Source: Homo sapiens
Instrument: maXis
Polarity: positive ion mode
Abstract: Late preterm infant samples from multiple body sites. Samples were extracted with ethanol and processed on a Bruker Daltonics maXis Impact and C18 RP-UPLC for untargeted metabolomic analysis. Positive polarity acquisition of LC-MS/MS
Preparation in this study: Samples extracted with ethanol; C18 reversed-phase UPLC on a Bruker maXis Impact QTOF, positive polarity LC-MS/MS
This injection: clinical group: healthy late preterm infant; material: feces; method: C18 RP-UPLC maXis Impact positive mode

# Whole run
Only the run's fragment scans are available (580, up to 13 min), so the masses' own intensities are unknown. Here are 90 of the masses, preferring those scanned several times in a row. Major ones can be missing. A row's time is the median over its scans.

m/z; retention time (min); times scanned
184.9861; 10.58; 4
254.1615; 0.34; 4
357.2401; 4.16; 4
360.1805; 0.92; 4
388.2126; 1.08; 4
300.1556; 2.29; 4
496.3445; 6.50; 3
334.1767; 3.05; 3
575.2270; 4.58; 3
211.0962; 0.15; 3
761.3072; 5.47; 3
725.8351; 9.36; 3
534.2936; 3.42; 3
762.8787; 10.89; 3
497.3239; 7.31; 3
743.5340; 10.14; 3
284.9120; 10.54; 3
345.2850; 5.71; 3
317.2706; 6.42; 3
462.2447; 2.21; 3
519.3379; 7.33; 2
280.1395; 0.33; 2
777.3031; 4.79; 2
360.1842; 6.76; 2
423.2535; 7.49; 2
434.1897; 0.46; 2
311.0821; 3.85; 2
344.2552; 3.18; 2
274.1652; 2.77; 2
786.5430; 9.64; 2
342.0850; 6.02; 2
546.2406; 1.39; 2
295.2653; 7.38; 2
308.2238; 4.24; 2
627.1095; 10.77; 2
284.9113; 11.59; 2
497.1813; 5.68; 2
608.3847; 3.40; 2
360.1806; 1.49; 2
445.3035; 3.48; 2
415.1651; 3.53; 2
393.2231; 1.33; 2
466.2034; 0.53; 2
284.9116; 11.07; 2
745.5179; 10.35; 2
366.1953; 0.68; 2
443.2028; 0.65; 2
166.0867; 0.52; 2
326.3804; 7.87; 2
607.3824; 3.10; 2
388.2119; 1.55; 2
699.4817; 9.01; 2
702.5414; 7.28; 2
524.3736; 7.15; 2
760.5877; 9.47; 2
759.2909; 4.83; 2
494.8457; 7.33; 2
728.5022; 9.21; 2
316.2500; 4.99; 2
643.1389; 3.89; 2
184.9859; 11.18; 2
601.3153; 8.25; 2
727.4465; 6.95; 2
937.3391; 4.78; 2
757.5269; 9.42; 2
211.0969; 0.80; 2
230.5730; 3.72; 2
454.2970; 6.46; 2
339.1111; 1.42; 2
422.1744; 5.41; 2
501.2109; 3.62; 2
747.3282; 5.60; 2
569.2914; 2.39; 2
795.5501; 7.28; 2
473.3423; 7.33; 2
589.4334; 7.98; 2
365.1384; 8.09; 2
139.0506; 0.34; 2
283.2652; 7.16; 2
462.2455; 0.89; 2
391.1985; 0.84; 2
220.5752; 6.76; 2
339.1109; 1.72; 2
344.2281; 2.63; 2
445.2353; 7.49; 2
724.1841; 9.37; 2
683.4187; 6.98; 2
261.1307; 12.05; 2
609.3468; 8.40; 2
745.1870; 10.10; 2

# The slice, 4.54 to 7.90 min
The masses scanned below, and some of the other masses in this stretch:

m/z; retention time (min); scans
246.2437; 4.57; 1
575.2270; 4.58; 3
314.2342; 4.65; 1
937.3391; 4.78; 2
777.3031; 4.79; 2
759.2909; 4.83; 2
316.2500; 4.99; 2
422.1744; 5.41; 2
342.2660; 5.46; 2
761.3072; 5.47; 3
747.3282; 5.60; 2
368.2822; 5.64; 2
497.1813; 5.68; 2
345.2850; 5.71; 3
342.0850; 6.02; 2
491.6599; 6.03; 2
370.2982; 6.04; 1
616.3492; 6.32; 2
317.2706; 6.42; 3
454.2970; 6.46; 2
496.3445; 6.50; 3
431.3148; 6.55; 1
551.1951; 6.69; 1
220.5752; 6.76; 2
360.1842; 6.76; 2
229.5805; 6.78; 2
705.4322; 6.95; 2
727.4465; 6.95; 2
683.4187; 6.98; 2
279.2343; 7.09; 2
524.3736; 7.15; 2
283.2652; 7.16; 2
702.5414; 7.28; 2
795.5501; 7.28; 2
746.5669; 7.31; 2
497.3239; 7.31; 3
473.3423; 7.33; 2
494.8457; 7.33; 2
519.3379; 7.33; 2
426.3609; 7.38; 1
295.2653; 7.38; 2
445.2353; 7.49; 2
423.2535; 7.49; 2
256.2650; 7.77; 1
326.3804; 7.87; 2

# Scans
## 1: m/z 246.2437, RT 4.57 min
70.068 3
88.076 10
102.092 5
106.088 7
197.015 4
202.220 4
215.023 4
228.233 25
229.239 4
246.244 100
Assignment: Composition C14H32NO2+; not identified further. Estimated probability 1.00.
Fragment ions:
m/z 202.220 C12H28NO+ (loss of C2H4O)
m/z 228.233 C14H30NO+ (loss of H2O)
m/z 246.244 C14H32NO2+ precursor

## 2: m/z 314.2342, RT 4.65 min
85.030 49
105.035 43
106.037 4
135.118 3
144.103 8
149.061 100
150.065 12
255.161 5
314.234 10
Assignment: Fragments are those of a acylcarnitine. Mass fits CAR 10:1, C17H31NO4, as [M+H]+.
Fragment ions:
m/z 85.030 C4H5O2+
m/z 105.035 C7H5O+
m/z 144.103 C7H14NO2+ (loss of C10H18O2)
m/z 149.061 C9H9O2+
m/z 255.161 C14H23O4+ (loss of C3H9N)
m/z 314.234 C17H32NO4+ precursor

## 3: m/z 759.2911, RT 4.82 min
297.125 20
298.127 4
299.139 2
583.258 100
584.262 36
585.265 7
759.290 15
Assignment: Likely formula C39H42N4O12 ([M+H]+, ion C39H43N4O12+). Estimated probability 0.96.
Fragment ions:
m/z 297.125 C17H17N2O3+
m/z 583.258 C33H35N4O6+ (loss of C6H8O6)
m/z 759.290 C39H43N4O12+ precursor

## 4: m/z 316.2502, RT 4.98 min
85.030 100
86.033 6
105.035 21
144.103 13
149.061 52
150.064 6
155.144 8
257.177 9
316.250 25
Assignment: [M+H]+ of CAR 10:0, C17H33NO4 (rule-based lipid annotation).
Fragment ions:
m/z 85.030 C4H5O2+
m/z 105.035 C7H5O+
m/z 144.103 C7H14NO2+ (loss of C10H20O2)
m/z 149.061 C9H9O2+
m/z 155.144 C10H19O+ (loss of C7H15NO3)
m/z 257.177 C14H25O4+ (loss of C3H9N)
m/z 316.250 C17H34NO4+ precursor

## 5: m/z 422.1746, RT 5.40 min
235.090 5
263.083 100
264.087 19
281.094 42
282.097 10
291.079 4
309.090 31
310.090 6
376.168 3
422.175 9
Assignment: Likely formula C23H23N3O5 ([M+H]+, ion C23H24N3O5+). Estimated probability 0.90.
Fragment ions:
m/z 235.090 C15H11N2O+ (loss of C8H13NO4)
m/z 263.083 C16H11N2O2+ (loss of C7H13NO3)
m/z 281.094 C16H13N2O3+ (loss of C7H11NO2)
m/z 422.175 C23H24N3O5+ precursor
Chance of each structure for C23H23N3O5 [M+H]+:
CC(C)CC(NC(=O)c1cc2c([nH]c3ccccc32)c(-c2ccc(CO)o2)n1)C(=O)O (in silico) (11%)
CCC(C)C(NC(=O)c1cc2c([nH]c3ccccc32)c(-c2ccc(CO)o2)n1)C(=O)O (in silico) (8%)
none of these (81%)

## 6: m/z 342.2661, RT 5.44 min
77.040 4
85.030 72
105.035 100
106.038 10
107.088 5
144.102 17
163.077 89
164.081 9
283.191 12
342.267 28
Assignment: Fragments are those of a acylcarnitine. Mass fits CAR 12:1, C19H35NO4, as [M+H]+.
Fragment ions:
m/z 77.040 C6H5+
m/z 85.030 C4H5O2+
m/z 105.035 C7H5O+
m/z 144.102 C7H14NO2+ (loss of C12H22O2)
m/z 163.077 C10H11O2+
m/z 283.191 C16H27O4+ (loss of C3H9N)
m/z 342.267 C19H36NO4+ precursor

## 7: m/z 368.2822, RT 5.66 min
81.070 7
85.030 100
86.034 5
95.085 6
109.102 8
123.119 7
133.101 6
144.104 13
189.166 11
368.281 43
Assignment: Level 3: CAR 14:2 | C21H37NO4 | [M+H]+.
Fragment ions:
m/z 81.070 C6H9+
m/z 85.030 C4H5O2+
m/z 95.085 C7H11+
m/z 109.102 C8H13+
m/z 123.119 C9H15+
m/z 133.101 C10H13+
m/z 144.104 C7H14NO2+
m/z 189.166 C14H21+ (loss of C7H17NO4)
m/z 368.281 C21H38NO4+ precursor

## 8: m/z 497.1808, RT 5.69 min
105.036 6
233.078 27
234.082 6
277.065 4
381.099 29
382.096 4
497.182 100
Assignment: Likely formula C25H30O9 ([M+Na]+, ion C25H30NaO9+). Estimated probability 0.91. Class: Benzene and substituted derivatives.
Fragment ions:
m/z 233.078 C11H14NaO4+
m/z 381.099 C19H18NaO7+ (loss of C6H12O2)
m/z 497.182 C25H30NaO9+ precursor

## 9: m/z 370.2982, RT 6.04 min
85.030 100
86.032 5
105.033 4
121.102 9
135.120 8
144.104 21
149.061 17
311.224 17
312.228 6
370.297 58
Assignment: Level 3: CAR 14:1 | C21H39NO4 | [M+H]+.
Fragment ions:
m/z 85.030 C4H5O2+
m/z 105.033 C7H5O+
m/z 121.102 C9H13+
m/z 144.104 C7H14NO2+
m/z 149.061 C9H9O2+
m/z 311.224 C18H31O4+ (loss of C3H9N)
m/z 370.297 C21H40NO4+ precursor

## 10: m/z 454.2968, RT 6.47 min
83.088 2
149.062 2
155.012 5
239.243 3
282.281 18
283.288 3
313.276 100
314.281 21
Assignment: Lipid: LPE 16:0 (C21H44NO7P, [M+H]+).
Fragment ions:
m/z 155.012 C3H8O5P+
m/z 282.281 C18H36NO+ (loss of C3H9O6P)
m/z 313.276 C19H37O3+ (loss of C2H8NO4P)

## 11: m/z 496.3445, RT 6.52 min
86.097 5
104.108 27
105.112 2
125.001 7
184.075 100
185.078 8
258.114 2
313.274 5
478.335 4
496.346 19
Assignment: Level 3: LPC 16:0 | C24H50NO7P | [M+H]+.
Fragment ions:
m/z 86.097 C5H12N+
m/z 104.108 C5H14NO+
m/z 125.001 C2H6O4P+
m/z 313.274 C19H37O3+ (loss of C5H14NO4P)
m/z 478.335 C24H49NO6P+ (loss of H2O)
m/z 496.346 C24H51NO7P+ precursor

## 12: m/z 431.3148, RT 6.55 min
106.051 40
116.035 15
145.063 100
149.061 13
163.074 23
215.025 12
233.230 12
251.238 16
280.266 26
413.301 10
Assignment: Likely formula C22H42N2O6 ([M+H]+, ion C22H43N2O6+). Estimated probability 0.96.
Fragment ions:
m/z 106.051 C3H8NO3+
m/z 116.035 C4H6NO3+
m/z 145.063 C5H9N2O3+
m/z 149.061 C9H9O2+
m/z 163.074 C5H11N2O4+
m/z 233.230 C17H29+ (loss of C5H14N2O6)
m/z 251.238 C17H31O+ (loss of C5H12N2O5)
m/z 280.266 C18H34NO+ (loss of C4H9NO5)
m/z 413.301 C22H41N2O5+ (loss of H2O)

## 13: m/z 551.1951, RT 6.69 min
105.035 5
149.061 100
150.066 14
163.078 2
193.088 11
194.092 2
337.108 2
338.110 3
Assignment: Composition C30H31O10+; not identified further. Estimated probability 0.99.
Fragment ions:
m/z 105.035 C7H5O+
m/z 149.061 C9H9O2+
m/z 193.088 C11H13O3+

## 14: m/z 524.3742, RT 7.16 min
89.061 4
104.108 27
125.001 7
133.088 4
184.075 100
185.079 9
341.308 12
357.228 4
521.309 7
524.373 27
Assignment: Lipid: LPC 18:0 (C26H54NO7P, [M+H]+). The spectrum gives chain length, not branching or attachment site.
Fragment ions:
m/z 104.108 C5H14NO+
m/z 125.001 C2H6O4P+
m/z 341.308 C21H41O3+ (loss of C5H14NO4P)
m/z 524.373 C26H55NO7P+ precursor

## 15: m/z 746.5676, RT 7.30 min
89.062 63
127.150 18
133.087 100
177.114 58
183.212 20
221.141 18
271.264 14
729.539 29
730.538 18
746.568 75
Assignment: Likely formula C37H76O13 ([M+NH4]+, ion C37H80NO13+). Estimated probability 0.94.
Fragment ions:
m/z 89.062 C4H9O2+
m/z 127.150 C9H19+
m/z 133.087 C6H13O3+
m/z 177.114 C8H17O4+
m/z 183.212 C13H27+
m/z 221.141 C10H21O5+
m/z 271.264 C17H35O2+
m/z 729.539 C37H77O13+ (loss of NH3)
m/z 730.538 C36H76NO13+ (loss of CH4)
m/z 746.568 C37H80NO13+ precursor
Chance of each structure for C37H76O13 [M+NH4]+:
CCCCCCCCCCCCCOCCOCCOCCOCCOCCOCCOCCOCCOCCOCCOCCOCCO (34%)
CC(C)CCCCCCCCCCOCCOCCOCCOCCOCCOCCOCCOCCOCCOCCOCCOCCO (6%)
none of these (60%)

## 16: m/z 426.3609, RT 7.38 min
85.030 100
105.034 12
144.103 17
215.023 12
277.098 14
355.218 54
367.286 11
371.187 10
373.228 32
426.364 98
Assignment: [M+H]+ of CAR 18:1, C25H47NO4 (rule-based lipid annotation).
Fragment ions:
m/z 85.030 C4H5O2+
m/z 105.034 C7H5O+
m/z 144.103 C7H14NO2+
m/z 367.286 C22H39O4+ (loss of C3H9N)
m/z 426.364 C25H48NO4+ precursor

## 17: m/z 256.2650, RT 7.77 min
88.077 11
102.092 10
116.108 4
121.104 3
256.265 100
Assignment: Likely formula C16H33NO ([M+H]+, ion C16H34NO+). Estimated probability 0.96.
Fragment ions:
m/z 88.077 C4H10NO+ (loss of C12H24)
m/z 102.092 C5H12NO+ (loss of C11H22)
m/z 116.108 C6H14NO+ (loss of C10H20)
m/z 256.265 C16H34NO+ precursor
Chance of each structure for C16H33NO [M+H]+:
Palmitamide, CCCCCCCCCCCCCCCC(N)=O (34%)
none of these (66%)

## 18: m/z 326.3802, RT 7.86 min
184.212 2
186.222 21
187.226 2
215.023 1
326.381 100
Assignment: Didecyl-dimethylammonium, CCCCCCCCCC[N+](C)(C)CCCCCCCCCC or a close isomer (C22H48N, [M]+). Estimated probability 0.96.
Fragment ions:
m/z 186.222 C12H28N+ (loss of C10H20)
m/z 326.381 C22H48N+ precursor

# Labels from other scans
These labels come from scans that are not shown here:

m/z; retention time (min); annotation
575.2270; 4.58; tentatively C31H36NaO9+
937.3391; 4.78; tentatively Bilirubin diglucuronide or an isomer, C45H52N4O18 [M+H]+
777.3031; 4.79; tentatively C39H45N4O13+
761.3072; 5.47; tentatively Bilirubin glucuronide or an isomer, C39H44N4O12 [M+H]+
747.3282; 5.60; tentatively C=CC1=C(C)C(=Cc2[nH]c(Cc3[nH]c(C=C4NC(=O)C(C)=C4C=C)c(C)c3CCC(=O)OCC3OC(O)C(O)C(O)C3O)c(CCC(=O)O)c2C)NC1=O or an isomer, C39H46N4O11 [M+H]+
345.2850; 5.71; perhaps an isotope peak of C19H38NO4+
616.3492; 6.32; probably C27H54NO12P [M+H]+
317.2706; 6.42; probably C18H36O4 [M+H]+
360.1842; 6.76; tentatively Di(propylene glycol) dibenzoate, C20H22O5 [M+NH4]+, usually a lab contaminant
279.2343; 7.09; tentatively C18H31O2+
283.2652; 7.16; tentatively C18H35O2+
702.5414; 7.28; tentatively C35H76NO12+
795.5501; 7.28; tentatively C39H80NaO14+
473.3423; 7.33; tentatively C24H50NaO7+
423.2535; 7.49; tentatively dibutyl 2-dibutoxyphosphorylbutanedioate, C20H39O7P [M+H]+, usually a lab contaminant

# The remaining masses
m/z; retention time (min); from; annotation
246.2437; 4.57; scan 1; C14H32NO2+
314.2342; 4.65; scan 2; CAR 10:1, C17H31NO4 [M+H]+
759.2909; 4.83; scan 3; probably C39H42N4O12 [M+H]+
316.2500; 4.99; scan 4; CAR 10:0, C17H33NO4 [M+H]+
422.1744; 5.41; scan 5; probably C23H23N3O5 [M+H]+
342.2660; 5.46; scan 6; CAR 12:1, C19H35NO4 [M+H]+
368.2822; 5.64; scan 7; CAR 14:2, C21H37NO4 [M+H]+
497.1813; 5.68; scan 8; probably C25H30O9 [M+Na]+
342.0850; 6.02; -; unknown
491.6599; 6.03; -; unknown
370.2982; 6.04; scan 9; CAR 14:1, C21H39NO4 [M+H]+
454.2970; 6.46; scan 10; LPE 16:0, C21H44NO7P [M+H]+
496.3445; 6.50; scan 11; LPC 16:0, C24H50NO7P [M+H]+
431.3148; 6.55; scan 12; probably C22H42N2O6 [M+H]+
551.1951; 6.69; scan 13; C30H31O10+
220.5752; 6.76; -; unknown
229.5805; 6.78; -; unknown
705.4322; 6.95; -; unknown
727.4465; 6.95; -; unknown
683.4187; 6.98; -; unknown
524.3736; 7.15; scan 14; LPC 18:0, C26H54NO7P [M+H]+
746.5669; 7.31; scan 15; probably C37H76O13 [M+NH4]+
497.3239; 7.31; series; probably an ethoxylated polymer, in a series 44.026 Da apart in neutral mass
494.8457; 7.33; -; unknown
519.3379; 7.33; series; probably an ethoxylated polymer, in a series 44.026 Da apart in neutral mass
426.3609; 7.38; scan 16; CAR 18:1, C25H47NO4 [M+H]+
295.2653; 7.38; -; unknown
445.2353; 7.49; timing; probably [M+Na]+ of the molecule that gives 423.2535 (tentatively dibutyl 2-dibutoxyphosphorylbutanedioate), usually a lab contaminant
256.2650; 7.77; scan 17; probably C16H33NO [M+H]+
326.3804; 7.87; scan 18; Didecyl-dimethylammonium or an isomer, C22H48N [M]+, usually a lab contaminant

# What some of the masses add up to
- At 7.49 min, 2 masses probably come from one molecule, tentatively dibutyl 2-dibutoxyphosphorylbutanedioate (C20H39O7P), usually a lab contaminant: 423.2535 [M+H]+ and 445.2353 [M+Na]+.